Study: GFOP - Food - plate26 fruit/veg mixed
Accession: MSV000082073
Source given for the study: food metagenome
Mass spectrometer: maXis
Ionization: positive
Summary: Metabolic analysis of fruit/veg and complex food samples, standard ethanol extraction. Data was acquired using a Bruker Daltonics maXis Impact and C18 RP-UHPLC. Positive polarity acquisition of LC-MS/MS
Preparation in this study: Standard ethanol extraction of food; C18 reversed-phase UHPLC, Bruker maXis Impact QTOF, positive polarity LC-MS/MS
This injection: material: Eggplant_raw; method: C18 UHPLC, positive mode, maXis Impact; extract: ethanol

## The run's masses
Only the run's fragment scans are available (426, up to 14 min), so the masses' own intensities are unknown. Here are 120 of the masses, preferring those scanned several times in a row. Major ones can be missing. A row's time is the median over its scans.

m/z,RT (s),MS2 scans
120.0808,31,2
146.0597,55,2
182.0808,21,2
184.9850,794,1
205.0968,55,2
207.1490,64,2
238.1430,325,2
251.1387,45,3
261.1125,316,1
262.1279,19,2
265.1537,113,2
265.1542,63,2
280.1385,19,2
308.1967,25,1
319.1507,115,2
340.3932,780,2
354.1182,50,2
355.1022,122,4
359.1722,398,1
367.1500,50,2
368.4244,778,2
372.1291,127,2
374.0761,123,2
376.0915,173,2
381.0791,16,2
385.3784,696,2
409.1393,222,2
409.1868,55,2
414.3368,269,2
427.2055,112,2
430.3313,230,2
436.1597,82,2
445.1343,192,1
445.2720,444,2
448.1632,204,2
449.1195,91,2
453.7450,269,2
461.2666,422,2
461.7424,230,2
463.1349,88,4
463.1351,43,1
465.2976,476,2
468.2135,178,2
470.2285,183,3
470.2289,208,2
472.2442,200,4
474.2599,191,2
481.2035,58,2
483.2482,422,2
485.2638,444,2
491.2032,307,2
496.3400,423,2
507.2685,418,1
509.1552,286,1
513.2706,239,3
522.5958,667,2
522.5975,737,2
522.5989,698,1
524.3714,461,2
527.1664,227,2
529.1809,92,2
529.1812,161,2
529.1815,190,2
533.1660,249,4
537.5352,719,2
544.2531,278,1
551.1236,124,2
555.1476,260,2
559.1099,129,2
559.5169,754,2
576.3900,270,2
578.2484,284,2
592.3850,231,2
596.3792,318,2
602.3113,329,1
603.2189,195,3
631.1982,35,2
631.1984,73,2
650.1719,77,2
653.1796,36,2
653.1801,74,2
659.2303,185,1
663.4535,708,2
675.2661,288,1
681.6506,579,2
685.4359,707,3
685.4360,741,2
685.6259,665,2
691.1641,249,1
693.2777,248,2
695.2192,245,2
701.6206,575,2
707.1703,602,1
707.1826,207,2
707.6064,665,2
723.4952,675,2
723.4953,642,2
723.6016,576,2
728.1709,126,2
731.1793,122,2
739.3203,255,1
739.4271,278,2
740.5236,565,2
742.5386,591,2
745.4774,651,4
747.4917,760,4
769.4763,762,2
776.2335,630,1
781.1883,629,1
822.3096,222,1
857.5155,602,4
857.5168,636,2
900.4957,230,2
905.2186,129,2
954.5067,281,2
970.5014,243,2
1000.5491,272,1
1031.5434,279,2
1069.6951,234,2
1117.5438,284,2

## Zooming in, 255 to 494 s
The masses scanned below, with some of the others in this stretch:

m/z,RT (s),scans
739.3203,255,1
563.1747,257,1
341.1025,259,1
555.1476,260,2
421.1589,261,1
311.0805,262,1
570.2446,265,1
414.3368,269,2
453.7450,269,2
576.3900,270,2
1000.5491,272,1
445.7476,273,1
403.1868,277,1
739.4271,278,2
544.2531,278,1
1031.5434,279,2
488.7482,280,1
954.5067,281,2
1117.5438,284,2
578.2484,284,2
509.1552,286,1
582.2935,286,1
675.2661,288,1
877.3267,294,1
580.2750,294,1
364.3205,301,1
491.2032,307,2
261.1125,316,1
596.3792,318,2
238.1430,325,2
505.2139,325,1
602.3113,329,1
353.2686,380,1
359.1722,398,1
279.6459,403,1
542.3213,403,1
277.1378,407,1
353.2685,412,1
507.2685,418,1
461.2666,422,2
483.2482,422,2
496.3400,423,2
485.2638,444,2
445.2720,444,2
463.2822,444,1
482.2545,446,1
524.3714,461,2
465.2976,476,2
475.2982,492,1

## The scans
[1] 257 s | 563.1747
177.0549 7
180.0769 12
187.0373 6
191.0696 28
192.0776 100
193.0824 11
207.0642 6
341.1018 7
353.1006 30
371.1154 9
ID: Ion C27H31O13+, likely [M+H]+ of C27H30O13; structure open.
Peaks: 177.0549: C10H9O3+; 180.0769: C10H12O3+•; 191.0696: C11H11O3+; 192.0776: C11H12O3+•; 207.0642: C11H11O4+; 341.1018: C19H17O6+; 353.1006: C20H17O6+

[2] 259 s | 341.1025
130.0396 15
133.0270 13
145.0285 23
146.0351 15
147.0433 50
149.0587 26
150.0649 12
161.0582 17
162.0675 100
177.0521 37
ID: Ion C19H17O6+, likely [M+H]+ of C19H16O6; structure open.
Candidates for C19H16O6 [M+H]+, with the chance of each: COc1cc(C=CC(=O)OC(=O)C=Cc2ccc(O)cc2)ccc1O (0.29); tetrahydroxycurcumin, O=C(C=Cc1ccc(O)c(O)c1)CC(=O)C=Cc1ccc(O)c(O)c1 (0.11); none of these (0.60)
Peaks: 145.0285: C9H5O2+ loss of C10H12O4; 146.0351: C9H6O2+•; 147.0433: C9H7O2+ loss of C10H10O4; 149.0587: C9H9O2+ loss of C10H8O4; 162.0675: C10H10O2+•

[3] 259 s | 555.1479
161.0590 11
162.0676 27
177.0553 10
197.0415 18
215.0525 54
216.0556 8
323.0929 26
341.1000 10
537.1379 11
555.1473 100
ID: Ion C26H28NaO12+, likely [M+Na]+ of C26H28O12; structure open. Class: Organooxygen compounds.
Peaks: 161.0590: C10H9O2+; 162.0676: C10H10O2+•; 177.0553: C10H9O3+; 197.0415: C7H10NaO5+; 215.0525: C7H12NaO6+; 537.1379: C26H26NaO11+ loss of H2O; 555.1473: precursor

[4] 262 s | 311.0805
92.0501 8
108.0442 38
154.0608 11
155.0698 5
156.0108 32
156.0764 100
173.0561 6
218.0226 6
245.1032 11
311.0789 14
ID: Likely Sulfadimethoxine, COc1cc(NS(=O)(=O)c2ccc(N)cc2)nc(OC)n1 (C12H14N4O4S, [M+H]+). Class: Benzene and substituted derivatives.
Candidates for C12H14N4O4S [M+H]+, with the chance of each: Sulfadimethoxine, COc1cc(NS(=O)(=O)c2ccc(N)cc2)nc(OC)n1 (0.79); sulphamoprine, COc1cc(OC)nc(NS(=O)(=O)c2ccc(N)cc2)n1 (0.09); Sulfadoxine, COc1ncnc(NS(=O)(=O)c2ccc(N)cc2)c1OC (0.05); none of these (0.07)
Peaks: 92.0501: C6H6N+ from *c1ccc(N)cc1; 108.0442: C6H6NO+; 154.0608: C6H8N3O2+ from *Nc1cc(OC)nc(OC)n1; 155.0698: C8H11O3+ loss of C4H4N4OS; 156.0108: C6H6NO2S+ from *S(=O)(=O)c1ccc(N)cc1; 156.0764: C6H10N3O2+ from *Nc1cc(OC)nc(OC)n1; 173.0561: C6H9N2O4+ loss of C6H6N2S; 218.0226: C6H8N3O4S+ from *S(=O)(=O)Nc1cc(OC)nc(OC)n1; 245.1032: C12H13N4O2+ loss of H2O2S; 311.0789: precursor

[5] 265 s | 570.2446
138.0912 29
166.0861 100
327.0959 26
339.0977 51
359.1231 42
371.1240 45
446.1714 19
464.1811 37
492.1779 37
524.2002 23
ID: Precursor loses C2H6O to 524.2002. No confident formula. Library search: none.

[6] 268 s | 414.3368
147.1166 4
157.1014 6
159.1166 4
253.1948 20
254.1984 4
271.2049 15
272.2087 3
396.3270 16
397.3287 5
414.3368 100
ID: C27H43NO2, seen as [M+H]+. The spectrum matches Solasodine, CC1CCC2(NC1)OC1CC3C4CC=C5CC(O)CCC5(C)C4CCC3(C)C1C2C (MSI level 2).
Peaks: 147.1166: C11H15+; 157.1014: C12H13+; 159.1166: C12H15+; 253.1948: C19H25+ loss of C8H19NO2; 271.2049: C19H27O+ loss of C8H17NO; 396.3270: C27H42NO+ loss of H2O; 414.3368: precursor

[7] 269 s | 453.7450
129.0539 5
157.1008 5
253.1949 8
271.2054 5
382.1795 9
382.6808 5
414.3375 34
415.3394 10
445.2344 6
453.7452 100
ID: Small ions: 157.1008 C12H13+. No confident formula. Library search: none.

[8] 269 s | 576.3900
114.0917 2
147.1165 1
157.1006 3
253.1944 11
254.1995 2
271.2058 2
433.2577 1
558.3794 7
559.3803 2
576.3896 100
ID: Tentatively 3beta-{O-glucopyranosyloxy}-22alphaN-spirosol-5-ene, CC1CCC2(NC1)OC1CC3C4CC=C5CC(OC6OC(CO)C(O)C(O)C6O)CCC5(C)C4CCC3(C)C1C2C or a related isomer (C33H53NO7, [M+H]+). Class: Steroids and steroid derivatives.
Peaks: 114.0917: C6H12NO+; 147.1165: C11H15+; 157.1006: C12H13+; 253.1944: C19H25+; 271.2058: C19H27O+; 433.2577: C25H37O6+ loss of C8H17NO; 558.3794: C33H52NO6+ loss of H2O; 576.3896: precursor

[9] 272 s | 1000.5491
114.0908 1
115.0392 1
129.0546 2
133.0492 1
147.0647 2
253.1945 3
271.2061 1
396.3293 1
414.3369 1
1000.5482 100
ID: Tentatively CC1CCC2(NC1)OC1CC3C4CC=C5CC(OC6OC(CO)C(OC7OC(C)C(O)C(O)C7OC7OCC(O)C(O)C7O)C(O)C6OC6OC(C)C(O)C(O)C6O)CCC5(C)C4CCC3(C)C1C2C or a related isomer (C50H81NO19, [M+H]+). Class: Steroids and steroid derivatives.
Candidates for C50H81NO19 [M+H]+, with the chance of each: CC1CCC2(NC1)OC1CC3C4CC=C5CC(OC6OC(CO)C(OC7OC(C)C(O)C(O)C7OC7OCC(O)C(O)C7O)C(O)C6OC6OC(C)C(O)C(O)C6O)CCC5(C)C4CCC3(C)C1C2C (0.10); CC1CCC2(NC1)OC1CC3C4CC=C5CC(OC6OC(CO)C(OC7OC(C)C(O)C(O)C7O)C(OC7OCC(O)C(O)C7O)C6OC6OC(C)C(O)C(O)C6O)CCC5(C)C4CCC3(C)C1C2C (0.04); none of these (0.86)
Peaks: 114.0908: C6H12NO+; 115.0392: C5H7O3+; 129.0546: C6H9O3+; 133.0492: C5H9O4+; 147.0647: C6H11O4+; 253.1945: C19H25+; 271.2061: C19H27O+; 414.3369: C27H44NO2+; 1000.5482: precursor

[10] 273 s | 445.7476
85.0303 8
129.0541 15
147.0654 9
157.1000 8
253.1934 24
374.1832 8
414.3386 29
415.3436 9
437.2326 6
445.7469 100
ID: No confident formula. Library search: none.

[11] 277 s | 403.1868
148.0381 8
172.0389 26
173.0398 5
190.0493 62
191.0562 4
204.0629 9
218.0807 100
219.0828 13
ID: Ion C21H27N2O6+, likely [M+H]+ of C21H26N2O6; structure open.
Peaks: 148.0381: C8H6NO2+; 172.0389: C10H6NO2+; 190.0493: C10H8NO3+; 218.0807: C12H12NO3+ loss of C9H15NO3

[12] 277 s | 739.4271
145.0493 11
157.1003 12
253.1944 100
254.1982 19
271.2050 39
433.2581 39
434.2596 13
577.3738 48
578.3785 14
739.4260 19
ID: Tentatively CC(CCC1(O)OC2CC3C4CC=C5CC(OC6OC(CO)C(O)C(O)C6O)CCC5(C)C4CCC3(C)C2C1C)COC1OC(CO)C(O)C(O)C1O or a related isomer (C39H64O14, [M+H-H2O]+). Class: Steroids and steroid derivatives.
Candidates, with the chance of each: CC(CCC1(O)OC2CC3C4CC=C5CC(OC6OC(CO)C(O)C(O)C6O)CCC5(C)C4CCC3(C)C2C1C)COC1OC(CO)C(O)C(O)C1O as [M+H-H2O]+ (0.13); Funkioside C, CC1CCC2(OC1)OC1CC3C4CC=C5CC(OC6OC(CO)C(OC7OC(CO)C(O)C(O)C7O)C(O)C6O)CCC5(C)C4CCC3(C)C1C2C as [M+H]+ (0.13); Melongoside F, CC1CCC2(OC1)OC1CC3C4CC=C5CC(OC6OC(CO)C(O)C(O)C6OC6OC(CO)C(O)C(O)C6O)CCC5(C)C4CCC3(C)C1C2C as [M+H]+ (0.07); CC1CCC2(OC1)OC1CC3C4CC=C5CC(OC6OC(CO)C(O)C(OC7OC(CO)C(O)C(O)C7O)C6O)CCC5(C)C4CCC3(C)C1C2C as [M+H]+ (0.04); none of these (0.63)
Peaks: 145.0493: C6H9O4+; 157.1003: C12H13+; 253.1944: C19H25+; 271.2050: C19H27O+; 433.2581: C25H37O6+; 577.3738: C33H53O8+ loss of C6H10O5; 739.4260: precursor

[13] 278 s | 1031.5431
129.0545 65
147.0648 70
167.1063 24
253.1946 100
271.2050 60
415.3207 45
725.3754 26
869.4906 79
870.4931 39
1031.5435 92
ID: Ion formula C51H83O21+; adduct and structure open.
Candidates, with the chance of each: Protodioscin, CC(CCC1(O)OC2CC3C4CC=C5CC(OC6OC(CO)C(OC7OC(C)C(O)C(O)C7O)C(O)C6OC6OC(C)C(O)C(O)C6O)CCC5(C)C4CCC3(C)C2C1C)COC1OC(CO)C(O)C(O)C1O as [M+H-H2O]+ (0.29); Pseudoprotodioscin, CC1=C(CCC(C)COC2OC(CO)C(O)C(O)C2O)OC2CC3C4CC=C5CC(OC6OC(CO)C(OC7OC(C)C(O)C(O)C7O)C(O)C6OC6OC(C)C(O)C(O)C6O)CCC5(C)C4CCC3(C)C12 as [M+H]+ (0.06); CC(CCC1(O)OC2CC3C4CC=C5CC(OC6OC(CO)C(O)C(OC7OC(C)C(O)C(O)C7O)C6OC6OC(C)C(O)C(O)C6O)CCC5(C)C4CCC3(C)C2C1C)COC1OC(CO)C(O)C(O)C1O as [M+H-H2O]+ (0.04); none of these (0.61)
Peaks: 129.0545: C6H9O3+; 147.0648: C6H11O4+; 167.1063: C10H15O2+; 253.1946: C19H25+; 271.2050: C19H27O+; 415.3207: C27H43O3+; 869.4906: C45H73O16+ loss of C6H10O5; 1031.5435: precursor

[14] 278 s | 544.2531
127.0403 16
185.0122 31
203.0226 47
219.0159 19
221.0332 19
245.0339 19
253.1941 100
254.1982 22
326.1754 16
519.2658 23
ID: No confident formula. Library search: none.

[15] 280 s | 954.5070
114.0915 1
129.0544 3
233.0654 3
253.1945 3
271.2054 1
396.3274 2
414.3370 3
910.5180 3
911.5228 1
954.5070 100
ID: Ion C48H76NO18+, likely [M+H]+ of C48H75NO18; structure open. Class: Steroids and steroid derivatives.
Peaks: 114.0915: C6H12NO+; 129.0544: C6H9O3+; 233.0654: C9H13O7+; 253.1945: C19H25+; 271.2054: C19H27O+; 396.3274: C27H42NO+; 414.3370: C27H44NO2+; 910.5180: C47H76NO16+ loss of CO2; 954.5070: precursor

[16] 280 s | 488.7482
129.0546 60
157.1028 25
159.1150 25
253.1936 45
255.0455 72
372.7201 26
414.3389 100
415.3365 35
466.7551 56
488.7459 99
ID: No confident formula. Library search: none.

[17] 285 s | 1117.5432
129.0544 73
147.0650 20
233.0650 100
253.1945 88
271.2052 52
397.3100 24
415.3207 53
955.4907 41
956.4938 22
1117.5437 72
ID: Ion C54H85O24+, likely [M+H]+ of C54H84O24; structure open. Class: Steroids and steroid derivatives.
Peaks: 129.0544: C6H9O3+; 147.0650: C6H11O4+; 233.0650: C9H13O7+; 253.1945: C19H25+; 271.2052: C19H27O+; 397.3100: C27H41O2+; 415.3207: C27H43O3+; 955.4907: C48H75O19+ loss of C6H10O5; 956.4938: C48H76O19+•; 1117.5437: precursor

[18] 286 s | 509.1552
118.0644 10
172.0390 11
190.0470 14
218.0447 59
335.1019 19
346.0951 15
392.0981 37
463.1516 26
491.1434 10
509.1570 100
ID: Precursor loses H2O to 491.1434, CH2O2 to 463.1516. Small ions: 118.0644 C8H8N+. Candidate ion formulas, none certain: C26H25N2O9+ 0.49. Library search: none.

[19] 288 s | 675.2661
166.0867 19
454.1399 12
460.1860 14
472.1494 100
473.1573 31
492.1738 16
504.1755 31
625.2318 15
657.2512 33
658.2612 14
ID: Ion C35H39N4O10+, likely [M+H]+ of C35H38N4O10; structure open. Class: Tetrapyrroles and derivatives.
Peaks: 166.0867: C9H12NO2+; 454.1399: C26H20N3O5+; 460.1860: C26H26N3O5+; 472.1494: C26H22N3O6+; 492.1738: C26H26N3O7+ loss of C9H13NO3; 504.1755: C27H26N3O7+ loss of C8H13NO3; 625.2318: C34H33N4O8+; 657.2512: C35H37N4O9+ loss of H2O; 658.2612: C35H38N4O9+•

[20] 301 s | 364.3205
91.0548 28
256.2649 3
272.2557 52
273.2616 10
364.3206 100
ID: Tentative composition C23H42NO2+. This spectrum alone may not be enough to confirm it.

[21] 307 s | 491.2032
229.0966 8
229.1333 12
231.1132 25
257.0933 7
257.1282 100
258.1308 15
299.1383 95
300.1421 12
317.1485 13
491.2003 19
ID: No confident formula. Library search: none.

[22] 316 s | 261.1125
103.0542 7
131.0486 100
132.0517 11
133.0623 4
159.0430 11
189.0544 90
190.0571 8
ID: Ion C15H17O4+, likely [M+H]+ of C15H16O4; structure open. Class: Coumarins and derivatives.
Candidates, with the chance of each: Meranzin, COc1ccc2ccc(=O)oc2c1CC(O)C(C)(C)O as [M+H-H2O]+ (0.13); Isomeranzin, COc1ccc2ccc(=O)oc2c1CC(=O)C(C)C as [M+H]+ (0.09); Meranzin, COc1ccc2ccc(=O)oc2c1CC1OC1(C)C as [M+H]+ (0.08); none of these (0.70)
Peaks: 103.0542: C8H7+ loss of C7H10O4; 131.0486: C9H7O+ loss of C6H10O3; 159.0430: C10H7O2+ loss of C5H10O2; 189.0544: C11H9O3+ loss of C4H8O

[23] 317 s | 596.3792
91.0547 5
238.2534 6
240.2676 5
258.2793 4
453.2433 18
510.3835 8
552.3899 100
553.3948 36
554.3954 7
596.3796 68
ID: Precursor loses CO2 to 552.3899. Small ions: 91.0547 C7H7+. No confident formula. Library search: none.

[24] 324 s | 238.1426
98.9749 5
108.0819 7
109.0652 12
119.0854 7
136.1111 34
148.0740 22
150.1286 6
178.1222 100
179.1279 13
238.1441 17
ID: Ion C13H20NO3+, likely [M+H]+ of C13H19NO3; structure open.
Peaks: 109.0652: C7H9O+ loss of C6H11NO2; 119.0854: C9H11+ loss of C4H9NO3; 136.1111: C9H14N+ loss of C4H6O3; 178.1222: C11H16NO+ loss of C2H4O2; 238.1441: precursor

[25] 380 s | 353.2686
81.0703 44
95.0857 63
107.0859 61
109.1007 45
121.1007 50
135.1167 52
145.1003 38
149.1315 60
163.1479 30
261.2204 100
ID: Ion formula C21H37O4+; adduct and structure open. Class: Fatty Acyls.
Peaks: 81.0703: C6H9+; 95.0857: C7H11+; 107.0859: C8H11+; 109.1007: C8H13+; 121.1007: C9H13+; 135.1167: C10H15+; 145.1003: C11H13+; 149.1315: C11H17+; 163.1479: C12H19+ loss of C9H18O4; 261.2204: C18H29O+ loss of C3H8O3

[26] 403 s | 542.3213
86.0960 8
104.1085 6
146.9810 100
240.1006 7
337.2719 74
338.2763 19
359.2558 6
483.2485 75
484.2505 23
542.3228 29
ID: Ion C26H50NNaO7P+, likely [M+Na]+ of C26H50NO7P; structure open. Class: Glycerophospholipids.
Peaks: 86.0960: C5H12N+; 146.9810: C2H5NaO4P+; 483.2485: C23H41NaO7P+ loss of C3H9N; 542.3228: precursor

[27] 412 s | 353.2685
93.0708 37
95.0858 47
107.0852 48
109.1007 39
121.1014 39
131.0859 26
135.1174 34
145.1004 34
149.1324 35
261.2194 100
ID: Ion formula C21H37O4+; adduct and structure open.
Peaks: 95.0858: C7H11+; 107.0852: C8H11+; 109.1007: C8H13+; 121.1014: C9H13+; 131.0859: C10H11+; 135.1174: C10H15+; 145.1004: C11H13+; 149.1324: C11H17+; 261.2194: C18H29O+ loss of C3H8O3

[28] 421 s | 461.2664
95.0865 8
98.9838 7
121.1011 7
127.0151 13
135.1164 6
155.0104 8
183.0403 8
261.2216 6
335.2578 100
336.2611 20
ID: Ion C23H42O7P+, likely [M+H]+ of C23H41O7P; structure open. Class: Glycerophospholipids.
Candidates for C23H41O7P [M+H]+, with the chance of each: CCC=CCC=CCC=CCCCCCCCC(=O)OCC(O)COP(=O)(O)OCC (0.44); CCC=CCC=CCC=CCCCCCCCC(=O)OC(CO)COP(=O)(O)OCC (in silico) (0.04); none of these (0.52)
Peaks: 98.9838: H4O4P+; 121.1011: C9H13+; 127.0151: C2H8O4P+; 135.1164: C10H15+; 155.0104: C3H8O5P+; 183.0403: C5H12O5P+; 261.2216: C18H29O+; 335.2578: C21H35O3+ loss of C2H7O4P

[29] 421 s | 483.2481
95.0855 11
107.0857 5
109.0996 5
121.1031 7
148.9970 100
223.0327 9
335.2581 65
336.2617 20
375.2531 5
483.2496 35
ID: Comes out with scan 28, and the two masses fit one molecule, C23H41O7P, as [M+H]+ there and [M+Na]+ here. The ion is then C23H41NaO7P+.
Candidates for C23H41O7P [M+Na]+, with the chance of each: CCC=CCC=CCC=CCCCCCCCC(=O)OCC(O)COP(=O)(O)OCC (0.43); CCC=CCC=CCC=CCCCCCCCC(=O)OC(CO)COP(=O)(O)OCC (in silico) (0.03); none of these (0.54)
Peaks: 95.0855: C7H11+; 107.0857: C8H11+; 148.9970: C2H7NaO4P+; 223.0327: C5H13NaO6P+; 335.2581: C21H35O3+ loss of C2H6NaO4P; 375.2531: C23H35O4+; 483.2496: precursor

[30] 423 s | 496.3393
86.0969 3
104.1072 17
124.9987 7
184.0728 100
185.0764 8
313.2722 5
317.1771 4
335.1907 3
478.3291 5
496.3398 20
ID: [M+H]+ of LPC 16:0, C24H50NO7P (rule-based lipid annotation).
Peaks: 104.1072: C5H14NO+; 124.9987: C2H6O4P+; 184.0728: C5H15NO4P+; 313.2722: C19H37O3+ loss of C5H14NO4P; 478.3291: C24H49NO6P+ loss of H2O; 496.3398: precursor

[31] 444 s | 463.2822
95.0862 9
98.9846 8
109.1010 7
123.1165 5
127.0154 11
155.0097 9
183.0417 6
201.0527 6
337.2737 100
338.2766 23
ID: Tentatively CCCCCC=CCC=CCCCCCCCC(=O)OCC(O)COP(=O)(O)OCC or a related isomer (C23H43O7P, [M+H]+). Class: Glycerophospholipids.
Candidates for C23H43O7P [M+H]+, with the chance of each: CCCCCC=CCC=CCCCCCCCC(=O)OCC(O)COP(=O)(O)OCC (0.41); CCCCCC=CCC=CCCCCCCCC(=O)OC(CO)COP(=O)(O)OCC (in silico) (0.05); none of these (0.54)
Peaks: 95.0862: C7H11+; 98.9846: H4O4P+; 109.1010: C8H13+; 123.1165: C9H15+; 127.0154: C2H8O4P+; 155.0097: C3H8O5P+; 183.0417: C5H12O5P+; 201.0527: C5H14O6P+; 337.2737: C21H37O3+ loss of C2H7O4P

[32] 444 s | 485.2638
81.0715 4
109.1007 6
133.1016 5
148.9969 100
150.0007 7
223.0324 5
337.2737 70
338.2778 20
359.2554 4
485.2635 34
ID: Comes out with scan 31, and the two masses fit one molecule, C23H43O7P, as [M+H]+ there and [M+Na]+ here. Tentatively CCCCCC=CCC=CCCCCCCCC(=O)OCC(O)COP(=O)(O)OCC or a related isomer (C23H43O7P, [M+Na]+). Class: Glycerophospholipids.
Candidates for C23H43O7P [M+Na]+, with the chance of each: CCCCCC=CCC=CCCCCCCCC(=O)OCC(O)COP(=O)(O)OCC (0.35); CCCCCC=CCC=CCCCCCCCC(=O)OCC(O)COP(=O)(OC)OC (in silico) (0.07); none of these (0.58)
Peaks: 109.1007: C8H13+; 133.1016: C10H13+; 148.9969: C2H7NaO4P+; 223.0324: C5H13NaO6P+; 337.2737: C21H37O3+ loss of C2H6NaO4P; 359.2554: C21H36NaO3+ loss of C2H7O4P; 485.2635: precursor

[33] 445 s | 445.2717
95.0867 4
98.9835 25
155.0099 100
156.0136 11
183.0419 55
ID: Comes out with scan 31, and together they fit one molecule, C23H43O7P, as [M+H]+ there and [M+H-H2O]+ here. So this ion is probably C23H42O6P+.
Peaks: 98.9835: H4O4P+; 155.0099: C3H8O5P+; 183.0419: C5H12O5P+

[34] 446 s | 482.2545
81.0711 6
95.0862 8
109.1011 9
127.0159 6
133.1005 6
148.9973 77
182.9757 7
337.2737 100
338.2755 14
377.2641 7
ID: Small ions: 133.1005 C10H13+, 109.1011 C8H13+, 95.0862 C7H11+. No confident formula. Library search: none.

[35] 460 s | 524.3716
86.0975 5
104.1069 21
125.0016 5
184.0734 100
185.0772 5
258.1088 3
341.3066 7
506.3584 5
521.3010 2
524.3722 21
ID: [M+H]+ of LPC 18:0, C26H54NO7P (rule-based lipid annotation).
Peaks: 104.1069: C5H14NO+; 184.0734: C5H15NO4P+; 506.3584: C26H53NO6P+ loss of H2O; 524.3722: precursor

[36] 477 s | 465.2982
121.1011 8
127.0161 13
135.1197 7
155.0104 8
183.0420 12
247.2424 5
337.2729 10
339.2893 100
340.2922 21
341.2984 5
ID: Ion C23H46O7P+, likely [M+H]+ of C23H45O7P; structure open. Class: Glycerophospholipids.
Candidates for C23H45O7P [M+H]+, with the chance of each: CCCCCCCCC=CCCCCCCCC(=O)OCC(O)COP(=O)(O)OCC (0.48); CCCCCCCCC=CCCCCCCCC(=O)OCC(O)COP(=O)(OC)OC (0.19); none of these (0.33)
Peaks: 121.1011: C9H13+; 127.0161: C2H8O4P+; 155.0104: C3H8O5P+; 183.0420: C5H12O5P+; 247.2424: C18H31+; 337.2729: C21H37O3+; 339.2893: C21H39O3+ loss of C2H7O4P

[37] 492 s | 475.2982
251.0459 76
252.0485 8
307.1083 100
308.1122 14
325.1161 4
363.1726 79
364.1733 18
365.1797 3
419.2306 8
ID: Ion C28H44O4P+, likely [M+H]+ of C28H43O4P; structure open. Class: Organic phosphoric acids and derivatives.
Peaks: 251.0459: C12H12O4P+; 307.1083: C16H20O4P+ loss of C12H24; 363.1726: C20H28O4P+ loss of C8H16

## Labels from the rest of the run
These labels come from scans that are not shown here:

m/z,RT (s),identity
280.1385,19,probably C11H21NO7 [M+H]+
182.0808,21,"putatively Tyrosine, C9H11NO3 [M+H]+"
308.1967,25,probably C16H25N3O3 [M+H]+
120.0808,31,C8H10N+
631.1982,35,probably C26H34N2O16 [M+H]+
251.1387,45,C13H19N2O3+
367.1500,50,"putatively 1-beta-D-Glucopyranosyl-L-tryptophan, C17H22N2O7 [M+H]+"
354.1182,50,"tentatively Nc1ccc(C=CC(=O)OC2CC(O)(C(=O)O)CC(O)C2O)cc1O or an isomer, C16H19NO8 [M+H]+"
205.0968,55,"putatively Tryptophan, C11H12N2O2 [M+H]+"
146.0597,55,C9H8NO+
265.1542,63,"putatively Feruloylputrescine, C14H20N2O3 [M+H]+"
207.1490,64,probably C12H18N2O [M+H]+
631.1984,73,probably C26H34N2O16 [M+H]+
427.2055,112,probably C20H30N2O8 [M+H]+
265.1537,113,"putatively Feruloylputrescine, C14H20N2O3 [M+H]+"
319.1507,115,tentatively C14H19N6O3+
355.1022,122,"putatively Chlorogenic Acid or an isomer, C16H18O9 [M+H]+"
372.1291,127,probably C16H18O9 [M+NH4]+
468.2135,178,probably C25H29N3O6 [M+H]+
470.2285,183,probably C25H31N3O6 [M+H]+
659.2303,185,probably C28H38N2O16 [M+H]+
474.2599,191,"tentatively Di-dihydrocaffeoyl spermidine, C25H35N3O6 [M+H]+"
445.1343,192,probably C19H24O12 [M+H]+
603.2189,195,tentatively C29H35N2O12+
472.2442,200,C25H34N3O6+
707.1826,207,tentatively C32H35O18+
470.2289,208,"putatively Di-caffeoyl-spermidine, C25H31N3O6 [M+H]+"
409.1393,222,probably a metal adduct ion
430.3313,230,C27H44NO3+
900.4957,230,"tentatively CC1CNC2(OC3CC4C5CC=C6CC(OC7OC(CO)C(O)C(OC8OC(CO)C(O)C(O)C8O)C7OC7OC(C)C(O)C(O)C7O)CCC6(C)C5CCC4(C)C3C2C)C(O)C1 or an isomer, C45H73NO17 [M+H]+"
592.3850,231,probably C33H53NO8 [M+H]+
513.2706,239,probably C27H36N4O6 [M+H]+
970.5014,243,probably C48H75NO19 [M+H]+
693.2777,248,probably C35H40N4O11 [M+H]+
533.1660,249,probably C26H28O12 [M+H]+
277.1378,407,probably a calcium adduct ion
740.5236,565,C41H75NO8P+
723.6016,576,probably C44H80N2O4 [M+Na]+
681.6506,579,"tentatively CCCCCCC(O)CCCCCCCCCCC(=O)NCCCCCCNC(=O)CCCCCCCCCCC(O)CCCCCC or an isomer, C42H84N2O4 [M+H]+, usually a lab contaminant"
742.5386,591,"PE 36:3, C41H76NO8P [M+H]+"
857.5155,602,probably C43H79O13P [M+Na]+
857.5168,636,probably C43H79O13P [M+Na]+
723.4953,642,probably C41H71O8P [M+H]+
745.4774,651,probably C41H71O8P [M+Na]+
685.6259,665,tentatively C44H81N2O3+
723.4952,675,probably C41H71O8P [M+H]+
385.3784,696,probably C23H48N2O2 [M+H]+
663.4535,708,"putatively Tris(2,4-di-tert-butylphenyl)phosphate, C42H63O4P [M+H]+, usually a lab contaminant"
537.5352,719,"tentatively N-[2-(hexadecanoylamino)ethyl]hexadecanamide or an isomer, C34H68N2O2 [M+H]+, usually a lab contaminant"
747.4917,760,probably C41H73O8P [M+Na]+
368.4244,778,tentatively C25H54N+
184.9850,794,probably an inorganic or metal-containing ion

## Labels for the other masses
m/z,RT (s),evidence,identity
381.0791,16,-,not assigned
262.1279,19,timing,probably [M+H-H2O]+ of the molecule that gives 280.1385 (C11H21NO7)
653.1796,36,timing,probably [M+Na]+ of the molecule that gives 631.1982 (C26H34N2O16)
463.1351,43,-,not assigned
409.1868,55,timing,probably [2M+H]+ of the molecule that gives 205.0968 (putatively Tryptophan)
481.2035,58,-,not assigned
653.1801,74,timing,probably [M+Na]+ of the molecule that gives 631.1984 (C26H34N2O16)
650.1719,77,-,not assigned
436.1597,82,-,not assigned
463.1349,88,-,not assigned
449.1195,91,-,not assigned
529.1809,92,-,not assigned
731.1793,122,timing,probably [2M+Na]+ of the molecule that gives 355.1022 (putatively Chlorogenic Acid or an isomer)
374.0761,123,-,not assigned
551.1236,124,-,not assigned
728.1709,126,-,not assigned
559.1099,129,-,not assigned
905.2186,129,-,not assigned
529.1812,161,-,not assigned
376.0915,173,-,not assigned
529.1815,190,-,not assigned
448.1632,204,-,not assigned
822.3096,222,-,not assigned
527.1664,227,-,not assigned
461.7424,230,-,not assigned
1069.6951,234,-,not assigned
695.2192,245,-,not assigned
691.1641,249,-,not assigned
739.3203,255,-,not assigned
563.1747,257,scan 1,probably C27H30O13 [M+H]+
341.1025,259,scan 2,probably C19H16O6 [M+H]+
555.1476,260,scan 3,probably C26H28O12 [M+Na]+
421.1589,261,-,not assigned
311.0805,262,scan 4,"likely Sulfadimethoxine, C12H14N4O4S [M+H]+, often an added standard"
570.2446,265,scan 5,not assigned
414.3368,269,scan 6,"putatively Solasodine, C27H43NO2 [M+H]+"
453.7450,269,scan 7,not assigned
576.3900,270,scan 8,"tentatively 3beta-{O-glucopyranosyloxy}-22alphaN-spirosol-5-ene or an isomer, C33H53NO7 [M+H]+"
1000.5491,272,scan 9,"tentatively CC1CCC2(NC1)OC1CC3C4CC=C5CC(OC6OC(CO)C(OC7OC(C)C(O)C(O)C7OC7OCC(O)C(O)C7O)C(O)C6OC6OC(C)C(O)C(O)C6O)CCC5(C)C4CCC3(C)C1C2C or an isomer, C50H81NO19 [M+H]+"
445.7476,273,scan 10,not assigned
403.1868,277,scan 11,probably C21H26N2O6 [M+H]+
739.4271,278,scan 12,"tentatively CC(CCC1(O)OC2CC3C4CC=C5CC(OC6OC(CO)C(O)C(O)C6O)CCC5(C)C4CCC3(C)C2C1C)COC1OC(CO)C(O)C(O)C1O or an isomer, C39H64O14 [M+H-H2O]+"
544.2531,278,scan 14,not assigned
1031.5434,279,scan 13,C51H83O21+
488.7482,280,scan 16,not assigned
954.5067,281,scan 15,probably C48H75NO18 [M+H]+
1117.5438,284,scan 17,probably C54H84O24 [M+H]+
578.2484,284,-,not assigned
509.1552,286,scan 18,not assigned
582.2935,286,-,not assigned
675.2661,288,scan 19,probably C35H38N4O10 [M+H]+
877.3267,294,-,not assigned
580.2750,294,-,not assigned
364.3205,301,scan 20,tentatively C23H42NO2+
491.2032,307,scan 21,not assigned
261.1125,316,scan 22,probably C15H16O4 [M+H]+
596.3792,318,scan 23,not assigned
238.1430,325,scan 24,probably C13H19NO3 [M+H]+
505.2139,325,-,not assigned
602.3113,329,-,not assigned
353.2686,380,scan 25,C21H37O4+
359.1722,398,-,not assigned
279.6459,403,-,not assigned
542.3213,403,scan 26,probably C26H50NO7P [M+Na]+
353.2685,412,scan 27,C21H37O4+
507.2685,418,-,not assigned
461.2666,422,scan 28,probably C23H41O7P [M+H]+
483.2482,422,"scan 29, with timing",probably [M+Na]+ of the molecule that gives 461.2666 (C23H41O7P)
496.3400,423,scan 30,"LPC 16:0, C24H50NO7P [M+H]+"
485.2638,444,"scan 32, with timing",probably [M+Na]+ of the molecule that gives 463.2822 (tentatively CCCCCC=CCC=CCCCCCCCC(=O)OCC(O)COP(=O)(O)OCC or an isomer)
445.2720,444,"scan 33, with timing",probably [M+H-H2O]+ of the molecule that gives 463.2822 (tentatively CCCCCC=CCC=CCCCCCCCC(=O)OCC(O)COP(=O)(O)OCC or an isomer)
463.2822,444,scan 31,"tentatively CCCCCC=CCC=CCCCCCCCC(=O)OCC(O)COP(=O)(O)OCC or an isomer, C23H43O7P [M+H]+"
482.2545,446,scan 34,not assigned
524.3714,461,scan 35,"LPC 18:0, C26H54NO7P [M+H]+"
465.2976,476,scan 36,probably C23H45O7P [M+H]+
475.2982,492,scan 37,probably C28H43O4P [M+H]+
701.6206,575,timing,probably [M+H]+ of the molecule that gives 723.6016 (C44H80N2O4)
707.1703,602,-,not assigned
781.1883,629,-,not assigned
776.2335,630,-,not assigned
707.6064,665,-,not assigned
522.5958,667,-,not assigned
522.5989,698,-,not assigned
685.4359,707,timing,"probably [M+Na]+ of the molecule that gives 663.4535 (putatively Tris(2,4-di-tert-butylphenyl)phosphate), usually a lab contaminant"
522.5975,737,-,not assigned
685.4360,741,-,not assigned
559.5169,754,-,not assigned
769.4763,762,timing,probably [M+2Na-H]+ of the molecule that gives 747.4917 (C41H73O8P)
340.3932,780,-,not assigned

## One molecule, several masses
- At 19 s, 2 masses probably come from one molecule, C11H21NO7: 280.1385 [M+H]+ and 262.1279 [M+H-H2O]+.
- At 35 s, 2 masses probably come from one molecule, C26H34N2O16: 631.1982 [M+H]+ and 653.1796 [M+Na]+.
- At 55 s, 2 masses probably come from one molecule, putatively Tryptophan (C11H12N2O2): 205.0968 [M+H]+ and 409.1868 [2M+H]+.
- At 73 s, 2 masses probably come from one molecule, C26H34N2O16: 631.1984 [M+H]+ and 653.1801 [M+Na]+.
- At 122 s, 2 masses probably come from one molecule, putatively Chlorogenic Acid or an isomer (C16H18O9): 355.1022 [M+H]+ and 731.1793 [2M+Na]+.
- At 422 s, 2 masses probably come from one molecule, C23H41O7P: 461.2666 [M+H]+ and 483.2482 [M+Na]+.
- At 444 s, 3 masses probably come from one molecule, tentatively CCCCCC=CCC=CCCCCCCCC(=O)OCC(O)COP(=O)(O)OCC or an isomer (C23H43O7P): 463.2822 [M+H]+, 485.2638 [M+Na]+ and 445.2720 [M+H-H2O]+.
- At 576 s, 2 masses probably come from one molecule, C44H80N2O4: 723.6016 [M+Na]+ and 701.6206 [M+H]+.
- At 708 s, 2 masses probably come from one molecule, putatively Tris(2,4-di-tert-butylphenyl)phosphate (C42H63O4P), usually a lab contaminant: 663.4535 [M+H]+ and 685.4359 [M+Na]+.
- At 760 s, 2 masses probably come from one molecule, C41H73O8P: 747.4917 [M+Na]+ and 769.4763 [M+2Na-H]+.